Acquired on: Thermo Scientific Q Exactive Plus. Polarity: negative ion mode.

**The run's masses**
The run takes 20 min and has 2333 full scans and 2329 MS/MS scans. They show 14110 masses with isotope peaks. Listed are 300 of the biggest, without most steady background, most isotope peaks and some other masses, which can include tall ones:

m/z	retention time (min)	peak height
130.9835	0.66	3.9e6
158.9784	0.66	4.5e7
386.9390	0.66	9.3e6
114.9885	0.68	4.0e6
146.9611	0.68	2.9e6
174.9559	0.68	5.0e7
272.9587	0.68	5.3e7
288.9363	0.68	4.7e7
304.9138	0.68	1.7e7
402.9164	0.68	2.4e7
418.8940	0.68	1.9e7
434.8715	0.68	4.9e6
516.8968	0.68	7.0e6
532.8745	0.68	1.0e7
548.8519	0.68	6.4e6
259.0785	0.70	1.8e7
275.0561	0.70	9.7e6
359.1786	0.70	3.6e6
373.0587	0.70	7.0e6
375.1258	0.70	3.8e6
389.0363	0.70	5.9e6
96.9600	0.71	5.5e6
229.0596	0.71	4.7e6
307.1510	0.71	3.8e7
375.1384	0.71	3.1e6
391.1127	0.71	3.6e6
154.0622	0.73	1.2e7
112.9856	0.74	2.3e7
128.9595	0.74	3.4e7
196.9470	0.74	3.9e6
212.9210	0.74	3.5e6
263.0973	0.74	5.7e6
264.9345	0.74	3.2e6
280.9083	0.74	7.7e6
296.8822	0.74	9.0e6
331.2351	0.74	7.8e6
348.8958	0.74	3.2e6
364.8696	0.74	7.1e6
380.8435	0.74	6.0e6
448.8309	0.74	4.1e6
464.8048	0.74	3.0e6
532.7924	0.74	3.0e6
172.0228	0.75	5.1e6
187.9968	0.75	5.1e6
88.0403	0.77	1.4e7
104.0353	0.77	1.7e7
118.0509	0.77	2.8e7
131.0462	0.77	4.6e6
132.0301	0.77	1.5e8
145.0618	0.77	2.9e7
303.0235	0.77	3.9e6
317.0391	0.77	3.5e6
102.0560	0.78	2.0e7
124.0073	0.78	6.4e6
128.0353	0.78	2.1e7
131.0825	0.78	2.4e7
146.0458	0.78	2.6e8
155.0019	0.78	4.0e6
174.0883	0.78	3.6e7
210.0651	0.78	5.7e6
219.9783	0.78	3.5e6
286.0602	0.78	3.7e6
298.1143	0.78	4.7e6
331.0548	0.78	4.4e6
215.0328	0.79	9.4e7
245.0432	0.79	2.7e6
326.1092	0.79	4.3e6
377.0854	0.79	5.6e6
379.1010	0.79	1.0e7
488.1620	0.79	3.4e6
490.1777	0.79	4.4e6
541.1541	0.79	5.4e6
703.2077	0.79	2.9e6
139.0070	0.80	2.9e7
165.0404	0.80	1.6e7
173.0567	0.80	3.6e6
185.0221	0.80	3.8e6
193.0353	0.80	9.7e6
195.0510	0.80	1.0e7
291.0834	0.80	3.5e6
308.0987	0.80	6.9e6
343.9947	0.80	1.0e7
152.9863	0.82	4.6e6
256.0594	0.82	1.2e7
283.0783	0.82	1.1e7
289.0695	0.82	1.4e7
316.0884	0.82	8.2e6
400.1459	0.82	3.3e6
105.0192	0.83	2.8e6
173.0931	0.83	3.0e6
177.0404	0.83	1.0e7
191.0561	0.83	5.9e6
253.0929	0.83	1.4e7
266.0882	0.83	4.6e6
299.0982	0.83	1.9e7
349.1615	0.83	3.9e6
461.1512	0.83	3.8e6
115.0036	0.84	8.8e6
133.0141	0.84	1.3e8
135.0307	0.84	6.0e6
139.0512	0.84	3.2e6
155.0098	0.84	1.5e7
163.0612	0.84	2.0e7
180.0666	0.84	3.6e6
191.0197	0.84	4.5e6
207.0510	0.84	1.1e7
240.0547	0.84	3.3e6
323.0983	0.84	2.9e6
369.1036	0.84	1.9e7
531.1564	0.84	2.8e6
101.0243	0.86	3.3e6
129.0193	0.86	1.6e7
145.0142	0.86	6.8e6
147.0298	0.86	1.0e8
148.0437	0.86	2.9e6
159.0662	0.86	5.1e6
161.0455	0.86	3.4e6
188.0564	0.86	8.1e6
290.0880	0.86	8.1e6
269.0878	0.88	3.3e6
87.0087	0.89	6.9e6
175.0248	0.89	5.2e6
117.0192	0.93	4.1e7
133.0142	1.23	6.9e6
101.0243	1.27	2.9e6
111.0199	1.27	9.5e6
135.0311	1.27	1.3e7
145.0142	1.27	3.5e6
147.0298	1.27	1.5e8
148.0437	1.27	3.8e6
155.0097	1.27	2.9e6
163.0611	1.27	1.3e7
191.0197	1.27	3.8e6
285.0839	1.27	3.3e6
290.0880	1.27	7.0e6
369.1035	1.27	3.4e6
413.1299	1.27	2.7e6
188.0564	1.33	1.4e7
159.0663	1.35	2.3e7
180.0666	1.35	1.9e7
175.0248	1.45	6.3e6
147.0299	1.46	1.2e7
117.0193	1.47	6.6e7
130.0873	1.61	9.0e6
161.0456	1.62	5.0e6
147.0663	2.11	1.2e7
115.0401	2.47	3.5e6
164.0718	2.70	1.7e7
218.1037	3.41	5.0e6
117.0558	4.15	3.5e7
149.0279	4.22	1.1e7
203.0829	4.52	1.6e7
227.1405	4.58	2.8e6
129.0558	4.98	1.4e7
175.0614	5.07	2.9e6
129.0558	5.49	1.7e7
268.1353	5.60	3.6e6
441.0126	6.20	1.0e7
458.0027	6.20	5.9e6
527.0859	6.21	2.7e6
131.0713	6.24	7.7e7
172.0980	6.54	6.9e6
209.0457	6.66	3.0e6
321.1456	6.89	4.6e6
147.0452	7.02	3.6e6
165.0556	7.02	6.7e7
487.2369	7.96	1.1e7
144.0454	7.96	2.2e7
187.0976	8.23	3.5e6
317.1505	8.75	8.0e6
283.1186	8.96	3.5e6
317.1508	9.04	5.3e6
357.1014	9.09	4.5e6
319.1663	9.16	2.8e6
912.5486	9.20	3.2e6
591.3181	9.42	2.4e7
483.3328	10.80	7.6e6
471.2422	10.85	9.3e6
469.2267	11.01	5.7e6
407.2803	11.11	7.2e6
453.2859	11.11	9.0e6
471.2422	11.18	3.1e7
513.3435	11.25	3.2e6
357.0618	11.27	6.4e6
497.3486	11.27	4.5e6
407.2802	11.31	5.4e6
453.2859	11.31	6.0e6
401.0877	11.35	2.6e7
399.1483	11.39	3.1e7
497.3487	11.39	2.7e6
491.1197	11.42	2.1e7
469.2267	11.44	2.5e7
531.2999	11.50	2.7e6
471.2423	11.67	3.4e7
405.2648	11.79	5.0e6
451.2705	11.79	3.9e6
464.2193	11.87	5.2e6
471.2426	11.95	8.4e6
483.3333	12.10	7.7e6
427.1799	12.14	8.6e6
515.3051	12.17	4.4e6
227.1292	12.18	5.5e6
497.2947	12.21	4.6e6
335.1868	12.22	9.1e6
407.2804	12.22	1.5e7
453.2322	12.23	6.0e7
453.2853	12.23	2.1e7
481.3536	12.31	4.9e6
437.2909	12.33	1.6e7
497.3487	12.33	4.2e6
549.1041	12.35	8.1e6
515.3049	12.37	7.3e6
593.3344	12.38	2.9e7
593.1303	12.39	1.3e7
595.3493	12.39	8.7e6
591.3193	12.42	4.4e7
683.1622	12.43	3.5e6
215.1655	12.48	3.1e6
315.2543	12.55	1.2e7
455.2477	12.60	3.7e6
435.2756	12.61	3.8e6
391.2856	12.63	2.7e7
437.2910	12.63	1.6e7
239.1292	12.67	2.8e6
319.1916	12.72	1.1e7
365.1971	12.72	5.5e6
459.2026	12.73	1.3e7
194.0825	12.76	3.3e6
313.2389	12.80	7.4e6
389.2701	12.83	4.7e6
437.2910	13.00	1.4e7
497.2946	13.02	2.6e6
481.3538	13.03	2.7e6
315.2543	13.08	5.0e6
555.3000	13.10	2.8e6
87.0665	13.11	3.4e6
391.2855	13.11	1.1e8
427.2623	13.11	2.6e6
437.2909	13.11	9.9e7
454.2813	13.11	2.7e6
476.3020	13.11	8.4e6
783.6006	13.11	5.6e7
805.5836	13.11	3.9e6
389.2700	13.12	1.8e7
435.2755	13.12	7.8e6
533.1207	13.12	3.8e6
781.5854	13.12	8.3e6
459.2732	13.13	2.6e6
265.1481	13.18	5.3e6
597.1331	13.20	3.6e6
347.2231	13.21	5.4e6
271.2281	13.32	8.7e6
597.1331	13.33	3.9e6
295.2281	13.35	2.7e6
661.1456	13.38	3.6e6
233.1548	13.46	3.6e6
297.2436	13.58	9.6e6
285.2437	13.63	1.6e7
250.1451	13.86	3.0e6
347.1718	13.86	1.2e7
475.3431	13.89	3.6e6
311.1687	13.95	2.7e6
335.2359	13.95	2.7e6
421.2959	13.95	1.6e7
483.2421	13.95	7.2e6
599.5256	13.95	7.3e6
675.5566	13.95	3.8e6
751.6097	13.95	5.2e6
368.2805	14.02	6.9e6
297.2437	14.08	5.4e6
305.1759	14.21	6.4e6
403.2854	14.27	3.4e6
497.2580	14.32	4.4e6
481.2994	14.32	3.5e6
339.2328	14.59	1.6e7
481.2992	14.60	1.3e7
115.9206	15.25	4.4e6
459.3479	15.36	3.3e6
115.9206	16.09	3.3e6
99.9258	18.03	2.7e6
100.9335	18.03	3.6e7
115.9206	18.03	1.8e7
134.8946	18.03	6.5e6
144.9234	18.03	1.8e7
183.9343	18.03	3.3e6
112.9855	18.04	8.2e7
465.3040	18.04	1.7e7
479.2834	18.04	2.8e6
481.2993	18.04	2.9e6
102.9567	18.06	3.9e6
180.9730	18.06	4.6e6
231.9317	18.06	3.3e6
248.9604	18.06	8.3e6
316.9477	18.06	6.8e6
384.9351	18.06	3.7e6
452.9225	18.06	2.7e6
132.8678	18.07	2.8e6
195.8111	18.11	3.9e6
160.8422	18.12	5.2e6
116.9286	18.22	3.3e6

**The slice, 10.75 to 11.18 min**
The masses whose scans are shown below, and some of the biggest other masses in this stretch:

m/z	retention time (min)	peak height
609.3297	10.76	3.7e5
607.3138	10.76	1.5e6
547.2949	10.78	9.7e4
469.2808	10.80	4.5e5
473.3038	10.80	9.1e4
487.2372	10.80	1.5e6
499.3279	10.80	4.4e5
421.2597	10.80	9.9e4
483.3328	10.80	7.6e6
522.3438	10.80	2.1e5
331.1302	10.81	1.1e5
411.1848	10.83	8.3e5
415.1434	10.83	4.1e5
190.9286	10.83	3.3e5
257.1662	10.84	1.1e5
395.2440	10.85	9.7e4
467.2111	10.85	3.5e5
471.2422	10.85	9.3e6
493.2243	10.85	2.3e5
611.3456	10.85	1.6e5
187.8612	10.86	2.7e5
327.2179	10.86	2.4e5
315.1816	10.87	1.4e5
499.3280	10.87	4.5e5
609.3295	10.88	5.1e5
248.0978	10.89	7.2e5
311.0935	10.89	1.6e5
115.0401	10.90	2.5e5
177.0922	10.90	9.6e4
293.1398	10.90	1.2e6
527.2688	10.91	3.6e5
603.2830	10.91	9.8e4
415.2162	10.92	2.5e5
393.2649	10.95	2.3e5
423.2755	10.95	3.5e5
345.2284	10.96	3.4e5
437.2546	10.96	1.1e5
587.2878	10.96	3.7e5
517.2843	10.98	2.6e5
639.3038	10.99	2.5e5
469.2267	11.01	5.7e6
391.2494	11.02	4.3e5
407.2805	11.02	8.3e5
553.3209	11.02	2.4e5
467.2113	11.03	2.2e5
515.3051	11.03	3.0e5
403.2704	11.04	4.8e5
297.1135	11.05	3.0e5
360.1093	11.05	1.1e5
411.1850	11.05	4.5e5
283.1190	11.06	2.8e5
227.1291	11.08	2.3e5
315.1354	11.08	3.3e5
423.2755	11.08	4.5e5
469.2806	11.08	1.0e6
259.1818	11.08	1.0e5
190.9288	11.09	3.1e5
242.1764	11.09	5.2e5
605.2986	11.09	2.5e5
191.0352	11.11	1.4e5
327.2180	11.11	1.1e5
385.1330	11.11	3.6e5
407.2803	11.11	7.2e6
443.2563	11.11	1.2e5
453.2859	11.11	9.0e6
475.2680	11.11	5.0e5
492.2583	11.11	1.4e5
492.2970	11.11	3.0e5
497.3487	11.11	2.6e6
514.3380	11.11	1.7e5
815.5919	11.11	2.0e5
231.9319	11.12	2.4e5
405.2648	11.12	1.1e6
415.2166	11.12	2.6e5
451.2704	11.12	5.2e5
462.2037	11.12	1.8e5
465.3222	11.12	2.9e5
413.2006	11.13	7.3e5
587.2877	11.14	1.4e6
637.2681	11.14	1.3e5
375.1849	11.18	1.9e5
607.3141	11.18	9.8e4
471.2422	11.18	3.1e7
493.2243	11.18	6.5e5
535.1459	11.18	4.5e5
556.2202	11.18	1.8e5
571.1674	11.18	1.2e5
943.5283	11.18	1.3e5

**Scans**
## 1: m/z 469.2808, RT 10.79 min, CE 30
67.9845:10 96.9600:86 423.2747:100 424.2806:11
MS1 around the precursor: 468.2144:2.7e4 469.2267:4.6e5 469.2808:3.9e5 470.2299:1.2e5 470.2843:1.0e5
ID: Precursor loses CH2O2 to 423.2747. Ion formula probably C25H41O8-. Confidence 0.84. The spectrum may be mixed.

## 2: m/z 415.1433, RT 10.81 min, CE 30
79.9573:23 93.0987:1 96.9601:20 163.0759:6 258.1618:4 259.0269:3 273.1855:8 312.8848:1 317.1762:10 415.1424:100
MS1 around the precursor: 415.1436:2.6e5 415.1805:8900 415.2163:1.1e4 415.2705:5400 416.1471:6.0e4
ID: Best formula C19H28O8S as [M-H]-; not identified further.

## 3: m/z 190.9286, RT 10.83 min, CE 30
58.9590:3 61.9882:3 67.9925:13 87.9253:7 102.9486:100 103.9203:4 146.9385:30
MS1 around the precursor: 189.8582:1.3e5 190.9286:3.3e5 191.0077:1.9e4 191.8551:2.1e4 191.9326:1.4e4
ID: Likely inorganic or metal-containing ion. Confidence 0.80.

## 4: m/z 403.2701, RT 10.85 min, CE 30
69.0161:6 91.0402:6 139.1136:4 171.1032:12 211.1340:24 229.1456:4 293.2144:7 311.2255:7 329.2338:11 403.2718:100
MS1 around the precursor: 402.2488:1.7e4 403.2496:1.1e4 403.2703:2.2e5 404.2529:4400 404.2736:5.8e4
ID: Not annotated.

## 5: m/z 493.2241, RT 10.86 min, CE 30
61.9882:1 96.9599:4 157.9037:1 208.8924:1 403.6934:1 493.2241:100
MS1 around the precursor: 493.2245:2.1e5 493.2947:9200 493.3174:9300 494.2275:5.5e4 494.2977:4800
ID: Ion formula probably C24H38NaO7S-. This ion alone may not settle the call.

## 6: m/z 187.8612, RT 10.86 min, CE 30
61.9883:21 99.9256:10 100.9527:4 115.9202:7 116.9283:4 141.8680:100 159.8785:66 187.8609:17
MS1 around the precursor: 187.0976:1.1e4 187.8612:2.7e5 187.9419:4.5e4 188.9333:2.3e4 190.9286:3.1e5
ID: Likely inorganic or metal-containing ion. Confidence 0.80.

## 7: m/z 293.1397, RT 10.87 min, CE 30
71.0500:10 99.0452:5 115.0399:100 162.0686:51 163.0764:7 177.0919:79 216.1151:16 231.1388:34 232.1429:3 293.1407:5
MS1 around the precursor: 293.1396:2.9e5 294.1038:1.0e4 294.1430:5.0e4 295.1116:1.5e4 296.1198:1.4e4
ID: Ion formula C16H21O5-; adduct and structure open. Confidence 1.00.

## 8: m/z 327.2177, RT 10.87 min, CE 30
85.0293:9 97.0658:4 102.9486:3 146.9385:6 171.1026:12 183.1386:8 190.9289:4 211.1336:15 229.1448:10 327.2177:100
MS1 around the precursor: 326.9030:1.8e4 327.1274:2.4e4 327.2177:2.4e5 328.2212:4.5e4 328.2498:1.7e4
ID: C18H31O5-; most likely C18H32O5 as [M-H]-. No structure assigned. Confidence 0.97.

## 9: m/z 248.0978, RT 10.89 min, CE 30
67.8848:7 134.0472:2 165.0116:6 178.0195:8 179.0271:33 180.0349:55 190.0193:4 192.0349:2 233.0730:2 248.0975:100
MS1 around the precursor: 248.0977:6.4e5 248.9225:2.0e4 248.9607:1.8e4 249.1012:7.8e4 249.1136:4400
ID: C11H14N5S-; most likely C11H15N5S as [M-H]-. No structure assigned. Confidence 0.97.
Structure candidates for C11H15N5S [M-H]-, most likely first:
  N-(3-methylbut-2-enyl)-2-methylsulfanyl-7H-purin-6-amine, CSc1nc(NCC=C(C)C)c2[nH]cnc2n1: 43%
  N-(3-methylbut-2-enyl)-8-methylsulfanyl-7H-purin-6-amine, CSc1nc2ncnc(NCC=C(C)C)c2[nH]1: 9%
  none of these: 48%

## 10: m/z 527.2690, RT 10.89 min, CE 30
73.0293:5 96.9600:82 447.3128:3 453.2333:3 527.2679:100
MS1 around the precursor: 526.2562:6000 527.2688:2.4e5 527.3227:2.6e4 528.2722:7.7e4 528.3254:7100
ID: C27H43O8S-; most likely C27H44O8S as [M-H]-. No structure assigned. Confidence 0.99.

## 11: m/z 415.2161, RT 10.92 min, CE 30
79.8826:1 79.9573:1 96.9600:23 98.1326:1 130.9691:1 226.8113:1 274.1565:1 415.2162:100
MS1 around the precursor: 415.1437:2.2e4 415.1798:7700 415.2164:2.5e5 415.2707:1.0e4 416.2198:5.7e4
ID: Formula candidates: C21H35O6S-, score 0.19.

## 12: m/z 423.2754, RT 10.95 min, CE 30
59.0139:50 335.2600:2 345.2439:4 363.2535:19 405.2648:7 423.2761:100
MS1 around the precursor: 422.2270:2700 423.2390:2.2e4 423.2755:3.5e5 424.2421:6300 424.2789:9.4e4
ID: Ion formula C24H39O6-; adduct and structure open. Confidence 1.00.

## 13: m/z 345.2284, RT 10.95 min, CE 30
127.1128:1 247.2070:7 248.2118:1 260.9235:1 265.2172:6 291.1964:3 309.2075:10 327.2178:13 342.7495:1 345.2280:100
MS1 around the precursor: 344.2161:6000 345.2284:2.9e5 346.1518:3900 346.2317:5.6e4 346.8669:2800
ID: C18H33O6-; most likely C18H34O6 as [M-H]-. No structure assigned. Confidence 0.98.

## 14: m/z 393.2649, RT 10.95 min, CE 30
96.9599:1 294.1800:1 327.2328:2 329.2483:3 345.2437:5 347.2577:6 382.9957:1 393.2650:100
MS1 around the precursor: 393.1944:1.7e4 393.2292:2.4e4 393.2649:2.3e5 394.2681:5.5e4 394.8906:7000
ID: Ion formula C23H37O5-; adduct and structure open. Confidence 1.00.

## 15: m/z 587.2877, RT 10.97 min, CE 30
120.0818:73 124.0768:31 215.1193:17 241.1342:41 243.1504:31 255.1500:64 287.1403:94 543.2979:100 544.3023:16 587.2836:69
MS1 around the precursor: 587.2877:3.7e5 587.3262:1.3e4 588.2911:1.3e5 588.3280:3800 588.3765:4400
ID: C33H39N4O6-; most likely C33H40N4O6 as [M-H]-. No structure assigned. Confidence 1.00. Class: Tetrapyrroles and derivatives.
Structure candidates for C33H40N4O6 [M-H]-, most likely first:
  CCC1=C(C)C(C=c2[nH]c(=Cc3[nH]c(CC4NC(=O)C(C)=C4CC)c(C)c3CCC(=O)O)c(CCC(=O)O)c2C)=NC1=O: 26%
  C=CC1=C(C)C(=O)NC1Cc1[nH]c(Cc2[nH]c3c(c2C)C(=O)CC3=C2NC(C(=O)O)C(C)C2CCC(=O)O)c(CC)c1C: 7%
  CCC1=C(C)C(=O)NC1=Cc1[nH]c(Cc2[nH]c(C=C3NC(=O)C(C)=C3CC)c(CCC(=O)O)c2C)c(C)c1CCC(=O)O: 4%
  none of these: 63%

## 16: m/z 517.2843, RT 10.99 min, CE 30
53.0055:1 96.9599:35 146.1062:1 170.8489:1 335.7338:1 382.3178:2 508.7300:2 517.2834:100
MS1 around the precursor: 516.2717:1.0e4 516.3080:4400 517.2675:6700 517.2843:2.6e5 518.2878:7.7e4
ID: Likely CC(CCC(CCO)OS(=O)(=O)O)C1CCC2C3C(O)CC4CC(O)CCC4(C)C3CC(O)C12C or a close isomer (C26H46O8S, [M-H]-). Confidence 0.74.
Structure candidates for C26H46O8S [M-H]-, most likely first:
  CC(CCC(CCO)OS(=O)(=O)O)C1CCC2C3C(O)CC4CC(O)CCC4(C)C3CC(O)C12C: 28%
  none of these: 72%

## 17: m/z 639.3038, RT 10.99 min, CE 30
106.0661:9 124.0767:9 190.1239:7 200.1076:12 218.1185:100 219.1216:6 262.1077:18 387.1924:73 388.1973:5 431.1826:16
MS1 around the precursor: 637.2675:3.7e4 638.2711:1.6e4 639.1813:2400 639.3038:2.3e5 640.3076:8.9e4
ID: Formula candidates: C33H43N4O9-, score 0.26.

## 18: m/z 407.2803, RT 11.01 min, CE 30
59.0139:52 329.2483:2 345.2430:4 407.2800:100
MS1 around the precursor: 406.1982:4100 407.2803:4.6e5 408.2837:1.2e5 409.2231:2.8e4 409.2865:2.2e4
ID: Ion formula C24H39O5-; adduct and structure open. Confidence 1.00.

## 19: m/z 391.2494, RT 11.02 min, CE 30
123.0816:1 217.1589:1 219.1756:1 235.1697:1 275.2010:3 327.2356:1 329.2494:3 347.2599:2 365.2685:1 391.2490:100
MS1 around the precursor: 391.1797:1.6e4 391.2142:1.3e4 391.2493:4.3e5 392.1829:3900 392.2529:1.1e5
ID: C23H35O5-; most likely C23H36O5 as [M-H]-. No structure assigned. Confidence 0.99.
Structure candidates for C23H36O5 [M-H]-, most likely first:
  CC(CC(=O)O)C1CCC2C3C(=O)CC4CC(O)CCC4(C)C3CC(O)C12C: 42%
  CC12CCC(=O)CC1CC(O)C1C2CC(O)C2(C)C(CCCC(=O)O)CCC12: 11%
  none of these: 47%

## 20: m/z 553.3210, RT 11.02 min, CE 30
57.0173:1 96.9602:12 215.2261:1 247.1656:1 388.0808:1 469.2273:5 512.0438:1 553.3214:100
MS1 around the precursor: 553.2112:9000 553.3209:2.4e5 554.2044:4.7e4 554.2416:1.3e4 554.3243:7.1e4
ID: Ion formula probably C30H49O7S-. A better scan would help confirm this. Confidence 0.82.
Structure candidates for C30H50O7S [M-H]-, most likely first:
  CC(CO)C1CCC2(C(=O)O)CCC3(C)C(CCC4C5(C)CCC(OS(=O)(=O)O)C(C)(C)C5CCC43C)C12: 20%
  CC(COS(=O)(=O)O)C1CCC2(C(=O)O)CCC3(C)C(CCC4C5(C)CCC(O)C(C)(C)C5CCC43C)C12: 7%
  none of these: 73%

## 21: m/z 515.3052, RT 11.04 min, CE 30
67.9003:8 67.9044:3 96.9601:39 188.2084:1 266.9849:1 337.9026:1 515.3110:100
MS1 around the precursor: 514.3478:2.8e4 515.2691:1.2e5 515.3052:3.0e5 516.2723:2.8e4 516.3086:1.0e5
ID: Formula candidates: C27H47O7S-, score 0.12.

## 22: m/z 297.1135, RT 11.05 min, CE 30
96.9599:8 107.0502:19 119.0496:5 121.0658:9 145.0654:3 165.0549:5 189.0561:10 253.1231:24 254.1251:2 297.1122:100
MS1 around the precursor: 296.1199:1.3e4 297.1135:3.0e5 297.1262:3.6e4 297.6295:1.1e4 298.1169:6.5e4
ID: Enterolactone, C18H18O4, [M-H]-, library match (level 2). SMILES c1(O)cccc(CC2COC(=O)C2Cc2cccc(O)c2)c1

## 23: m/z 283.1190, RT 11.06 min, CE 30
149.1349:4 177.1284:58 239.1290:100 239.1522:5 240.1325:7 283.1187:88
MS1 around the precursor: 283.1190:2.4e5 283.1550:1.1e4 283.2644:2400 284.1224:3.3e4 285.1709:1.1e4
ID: C14H19O6-; most likely C14H20O6 as [M-H]-. No structure assigned. Confidence 0.98.
Structure candidates for C14H20O6 [M-H]-, most likely first:
  Cc1c(CCCC(C)O)oc(CCC(=O)O)c1C(=O)O: 15%
  Rhytismatone A, CCCCCCCC(O)=C1C(=O)CC(C(=O)O)OC1=O: 14%
  CCCCCCC1OC(=O)C2C(CC(=O)O)C(=O)OC12 (in silico): 6%
  none of these: 65%

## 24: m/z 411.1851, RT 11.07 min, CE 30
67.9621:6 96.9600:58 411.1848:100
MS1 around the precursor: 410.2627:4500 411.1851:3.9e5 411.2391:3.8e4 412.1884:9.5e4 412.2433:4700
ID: Ion formula probably C21H31O6S-. Confidence 0.64.
Structure candidates for C21H32O6S [M-H]-, most likely first:
  17-Hydroxypregnenolone sulfate, CC(=O)C1(O)CCC2C3CC=C4CC(OS(=O)(=O)O)CCC4(C)C3CCC21C: 37%
  CC(=O)C1CCC2C3CC(O)C4CC(OS(=O)(=O)O)CCC4(C)C3=CCC12C: 4%
  CC(=O)C1CCC2C3CC(=O)C4CC(OS(=O)(=O)O)CCC4(C)C3CCC12C: 3%
  none of these: 56%

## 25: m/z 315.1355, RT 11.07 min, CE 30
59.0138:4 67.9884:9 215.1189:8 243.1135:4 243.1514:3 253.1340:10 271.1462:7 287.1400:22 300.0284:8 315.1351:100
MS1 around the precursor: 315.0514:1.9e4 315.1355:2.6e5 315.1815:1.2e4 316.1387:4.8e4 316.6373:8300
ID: Precursor loses CO to 287.1400, CO2 to 271.1462.

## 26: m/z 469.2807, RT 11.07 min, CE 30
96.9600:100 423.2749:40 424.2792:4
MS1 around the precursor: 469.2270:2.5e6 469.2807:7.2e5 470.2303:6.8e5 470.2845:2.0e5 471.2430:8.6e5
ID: Precursor loses CH2O2 to 423.2749. Ion formula probably C25H41O8-. The spectrum may be mixed.

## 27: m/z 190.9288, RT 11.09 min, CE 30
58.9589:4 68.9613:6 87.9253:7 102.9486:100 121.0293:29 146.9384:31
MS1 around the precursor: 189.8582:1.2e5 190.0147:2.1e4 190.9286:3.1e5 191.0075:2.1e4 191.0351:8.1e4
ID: Likely inorganic or metal-containing ion. Confidence 0.80.

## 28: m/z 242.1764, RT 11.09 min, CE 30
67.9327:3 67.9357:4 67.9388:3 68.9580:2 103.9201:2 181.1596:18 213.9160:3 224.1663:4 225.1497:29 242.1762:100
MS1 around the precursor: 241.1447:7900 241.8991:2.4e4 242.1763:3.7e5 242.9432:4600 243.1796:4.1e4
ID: C13H24NO3-; most likely C13H25NO3 as [M-H]-. No structure assigned. Confidence 0.97.
Structure candidates for C13H25NO3 [M-H]-, most likely first:
  13-amino-13-oxotridecanoic acid, NC(=O)CCCCCCCCCCCC(=O)O (in silico): 17%
  none of these: 83%

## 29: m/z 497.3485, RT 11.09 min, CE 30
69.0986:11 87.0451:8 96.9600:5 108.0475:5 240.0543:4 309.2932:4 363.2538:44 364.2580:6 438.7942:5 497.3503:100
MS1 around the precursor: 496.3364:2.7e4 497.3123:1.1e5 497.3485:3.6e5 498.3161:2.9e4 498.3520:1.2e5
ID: Ion formula probably C28H49O7-. A better scan would help confirm this. Confidence 0.82.

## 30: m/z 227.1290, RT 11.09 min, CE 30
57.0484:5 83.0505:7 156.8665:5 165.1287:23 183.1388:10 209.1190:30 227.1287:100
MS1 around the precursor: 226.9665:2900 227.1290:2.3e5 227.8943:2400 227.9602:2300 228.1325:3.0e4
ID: C12H19O4-; most likely C12H20O4 as [M-H]-. No structure assigned. Confidence 0.97.

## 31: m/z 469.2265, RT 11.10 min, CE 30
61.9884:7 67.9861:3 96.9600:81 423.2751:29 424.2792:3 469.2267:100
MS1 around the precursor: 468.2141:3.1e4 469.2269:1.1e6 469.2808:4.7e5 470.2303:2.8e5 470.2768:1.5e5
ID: C24H37O7S-; most likely C24H38O7S as [M-H]-. No structure assigned. A better scan would help confirm this. Confidence 0.83.

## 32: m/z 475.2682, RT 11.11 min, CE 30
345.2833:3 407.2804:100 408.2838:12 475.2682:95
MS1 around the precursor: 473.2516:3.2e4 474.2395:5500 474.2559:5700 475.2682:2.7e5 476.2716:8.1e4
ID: Ion formula C25H40NaO7-; adduct and structure open. This ion alone may not settle the call. Confidence 0.97.

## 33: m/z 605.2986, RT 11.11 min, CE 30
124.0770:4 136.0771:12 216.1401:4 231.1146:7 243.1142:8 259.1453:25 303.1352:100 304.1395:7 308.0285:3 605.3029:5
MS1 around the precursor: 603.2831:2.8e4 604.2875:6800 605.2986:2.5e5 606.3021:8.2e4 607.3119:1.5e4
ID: Ion formula probably C33H41N4O7-. This ion alone may not settle the call. Confidence 0.59.

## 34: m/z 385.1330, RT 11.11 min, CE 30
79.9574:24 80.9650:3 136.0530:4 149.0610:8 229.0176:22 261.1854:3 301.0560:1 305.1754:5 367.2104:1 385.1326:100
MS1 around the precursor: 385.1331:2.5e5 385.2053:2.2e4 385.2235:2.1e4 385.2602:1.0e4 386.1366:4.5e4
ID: C18H25O7S-; most likely C18H26O7S as [M-H]-. No structure assigned. Confidence 0.99. Class: Benzopyrans.
Structure candidates for C18H26O7S [M-H]-, most likely first:
  Cc1c(OS(=O)(=O)O)cc2c(c1C)OC(C)(CCCC(C)C(=O)O)CC2 (in silico): 20%
  none of these: 80%

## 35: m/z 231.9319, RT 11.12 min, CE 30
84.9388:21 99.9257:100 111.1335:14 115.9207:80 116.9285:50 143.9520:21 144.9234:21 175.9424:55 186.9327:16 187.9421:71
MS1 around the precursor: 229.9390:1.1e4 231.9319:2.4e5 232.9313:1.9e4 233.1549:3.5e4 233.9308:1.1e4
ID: Likely inorganic or metal-containing ion. Confidence 0.80.

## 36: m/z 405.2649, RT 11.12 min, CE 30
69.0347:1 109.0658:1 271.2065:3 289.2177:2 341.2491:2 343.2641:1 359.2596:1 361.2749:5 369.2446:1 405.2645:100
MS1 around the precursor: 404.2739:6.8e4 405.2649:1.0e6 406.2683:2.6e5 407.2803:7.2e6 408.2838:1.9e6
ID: Level 3: C24H38O5 | [M-H]- | 3-Dehydrocholic acid or isomer | CC(CCC(=O)O)C1CCC2C3C(O)CC4CC(=O)CCC4(C)C3CC(O)C12C

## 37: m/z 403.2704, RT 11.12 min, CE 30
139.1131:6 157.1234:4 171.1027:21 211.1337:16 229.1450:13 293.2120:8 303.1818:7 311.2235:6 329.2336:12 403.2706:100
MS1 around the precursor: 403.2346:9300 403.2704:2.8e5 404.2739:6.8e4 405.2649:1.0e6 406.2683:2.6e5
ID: Ion formula C21H39O7-; adduct and structure open. Confidence 1.00.

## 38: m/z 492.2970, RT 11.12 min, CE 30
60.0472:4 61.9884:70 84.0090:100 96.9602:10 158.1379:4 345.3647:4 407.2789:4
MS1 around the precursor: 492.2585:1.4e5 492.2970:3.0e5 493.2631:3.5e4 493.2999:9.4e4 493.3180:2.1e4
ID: Formula candidates: C27H42NO7-, score 0.90.

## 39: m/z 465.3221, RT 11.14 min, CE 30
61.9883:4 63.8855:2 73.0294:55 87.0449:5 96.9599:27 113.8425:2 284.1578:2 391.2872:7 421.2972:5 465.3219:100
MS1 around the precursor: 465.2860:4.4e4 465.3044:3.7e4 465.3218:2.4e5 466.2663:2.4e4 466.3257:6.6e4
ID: Ion formula probably C27H45O6-. Confidence 0.57.

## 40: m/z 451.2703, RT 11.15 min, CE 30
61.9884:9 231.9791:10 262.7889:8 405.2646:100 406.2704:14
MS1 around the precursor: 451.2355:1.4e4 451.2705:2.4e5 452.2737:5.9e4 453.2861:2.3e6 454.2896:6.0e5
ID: Appears at about the same time as scan 36, and the two masses fit one molecule, C24H38O5, as [M-H]- there and [M+HCOO]- here. The ion is then C25H39O7-.

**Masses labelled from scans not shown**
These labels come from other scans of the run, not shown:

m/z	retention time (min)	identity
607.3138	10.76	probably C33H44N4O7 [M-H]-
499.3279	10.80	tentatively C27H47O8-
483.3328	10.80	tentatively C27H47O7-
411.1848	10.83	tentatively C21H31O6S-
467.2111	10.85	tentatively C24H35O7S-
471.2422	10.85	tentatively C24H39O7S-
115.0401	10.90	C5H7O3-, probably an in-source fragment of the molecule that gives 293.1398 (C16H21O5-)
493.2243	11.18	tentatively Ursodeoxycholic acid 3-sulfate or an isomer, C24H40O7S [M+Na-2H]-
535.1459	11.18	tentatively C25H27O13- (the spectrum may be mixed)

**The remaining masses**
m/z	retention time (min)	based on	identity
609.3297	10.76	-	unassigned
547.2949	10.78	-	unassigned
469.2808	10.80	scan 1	tentatively C25H41O8- (the spectrum may be mixed)
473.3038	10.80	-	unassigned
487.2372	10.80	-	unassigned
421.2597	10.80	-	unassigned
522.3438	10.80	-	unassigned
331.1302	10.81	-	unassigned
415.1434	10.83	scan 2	probably C19H28O8S [M-H]-
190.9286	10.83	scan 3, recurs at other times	probably an inorganic or metal-containing ion (perhaps background, or a peak's tail)
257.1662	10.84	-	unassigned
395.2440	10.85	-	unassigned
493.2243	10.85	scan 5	tentatively C24H38NaO7S-
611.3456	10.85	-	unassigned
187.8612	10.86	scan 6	probably an inorganic or metal-containing ion
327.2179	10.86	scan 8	probably C18H32O5 [M-H]-
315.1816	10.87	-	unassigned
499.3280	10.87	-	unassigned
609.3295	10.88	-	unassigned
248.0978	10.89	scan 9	probably C11H15N5S [M-H]-
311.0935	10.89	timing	probably [M+NO3]- of the molecule that gives 248.0978 (C11H15N5S)
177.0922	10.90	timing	probably an in-source fragment of the molecule that gives 293.1398 (C16H21O5-)
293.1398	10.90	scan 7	C16H21O5-
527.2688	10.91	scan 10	probably C27H44O8S [M-H]-
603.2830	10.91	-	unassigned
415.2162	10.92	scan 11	unassigned
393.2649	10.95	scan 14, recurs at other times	C23H37O5- (perhaps background, or a peak's tail)
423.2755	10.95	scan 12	C24H39O6-
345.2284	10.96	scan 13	probably C18H34O6 [M-H]-
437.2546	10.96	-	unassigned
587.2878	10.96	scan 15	probably C33H40N4O6 [M-H]-
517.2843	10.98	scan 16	likely CC(CCC(CCO)OS(=O)(=O)O)C1CCC2C3C(O)CC4CC(O)CCC4(C)C3CC(O)C12C or an isomer, C26H46O8S [M-H]-
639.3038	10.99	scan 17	unassigned
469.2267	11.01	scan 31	probably C24H38O7S [M-H]-
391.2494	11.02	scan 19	probably C23H36O5 [M-H]-
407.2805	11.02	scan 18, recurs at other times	C24H39O5- (perhaps background, or a peak's tail)
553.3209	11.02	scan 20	tentatively C30H49O7S-
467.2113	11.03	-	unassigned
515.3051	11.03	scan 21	unassigned
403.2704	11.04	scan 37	C21H39O7-
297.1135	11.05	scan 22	putatively Enterolactone, C18H18O4 [M-H]-
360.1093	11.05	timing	probably [M+NO3]- of the molecule that gives 297.1135 (putatively Enterolactone)
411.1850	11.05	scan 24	tentatively C21H31O6S-
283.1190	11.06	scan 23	probably C14H20O6 [M-H]-
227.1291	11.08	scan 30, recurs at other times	probably C12H20O4 [M-H]- (perhaps background, or a peak's tail)
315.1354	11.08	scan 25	unassigned
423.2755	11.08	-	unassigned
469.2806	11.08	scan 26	tentatively C25H41O8- (the spectrum may be mixed)
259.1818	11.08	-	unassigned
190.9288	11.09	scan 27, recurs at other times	probably an inorganic or metal-containing ion (perhaps background, or a peak's tail)
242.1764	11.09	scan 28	probably C13H25NO3 [M-H]-
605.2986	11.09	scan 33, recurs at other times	tentatively C33H41N4O7- (perhaps background, or a peak's tail)
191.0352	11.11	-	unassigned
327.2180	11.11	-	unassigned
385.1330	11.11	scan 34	probably C18H26O7S [M-H]-
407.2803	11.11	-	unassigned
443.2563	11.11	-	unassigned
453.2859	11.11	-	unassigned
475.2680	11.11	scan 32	probably C25H40NaO7-
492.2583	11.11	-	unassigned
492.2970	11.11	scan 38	unassigned
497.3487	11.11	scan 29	tentatively C28H49O7-
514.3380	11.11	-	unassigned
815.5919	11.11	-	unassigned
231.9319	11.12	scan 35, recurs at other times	probably an inorganic or metal-containing ion (perhaps background, or a peak's tail)
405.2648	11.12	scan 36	tentatively 3-Dehydrocholic acid or an isomer, C24H38O5 [M-H]-
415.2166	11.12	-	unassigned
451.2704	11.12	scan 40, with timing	probably [M+HCOO]- of the molecule that gives 405.2648 (tentatively 3-Dehydrocholic acid or an isomer)
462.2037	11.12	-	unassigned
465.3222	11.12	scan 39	tentatively C27H45O6-
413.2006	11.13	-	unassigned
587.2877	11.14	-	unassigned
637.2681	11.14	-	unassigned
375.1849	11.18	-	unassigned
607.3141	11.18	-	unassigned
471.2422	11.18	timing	probably [M-H]- of the molecule that gives 493.2243 (tentatively Ursodeoxycholic acid 3-sulfate or an isomer)
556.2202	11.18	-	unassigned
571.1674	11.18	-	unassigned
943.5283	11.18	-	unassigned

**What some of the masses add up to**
- At 10.89 min, 2 masses probably come from one molecule, C11H15N5S: 248.0978 [M-H]- and 311.0935 [M+NO3]-.
- At 11.05 min, 2 masses probably come from one molecule, putatively Enterolactone (C18H18O4): 297.1135 [M-H]- and 360.1093 [M+NO3]-.
- At 11.12 min, 2 masses probably come from one molecule, tentatively 3-Dehydrocholic acid or an isomer (C24H38O5): 405.2648 [M-H]- and 451.2704 [M+HCOO]-.
- At 11.18 min, 2 masses probably come from one molecule, tentatively Ursodeoxycholic acid 3-sulfate or an isomer (C24H40O7S): 493.2243 [M+Na-2H]- and 471.2422 [M-H]-.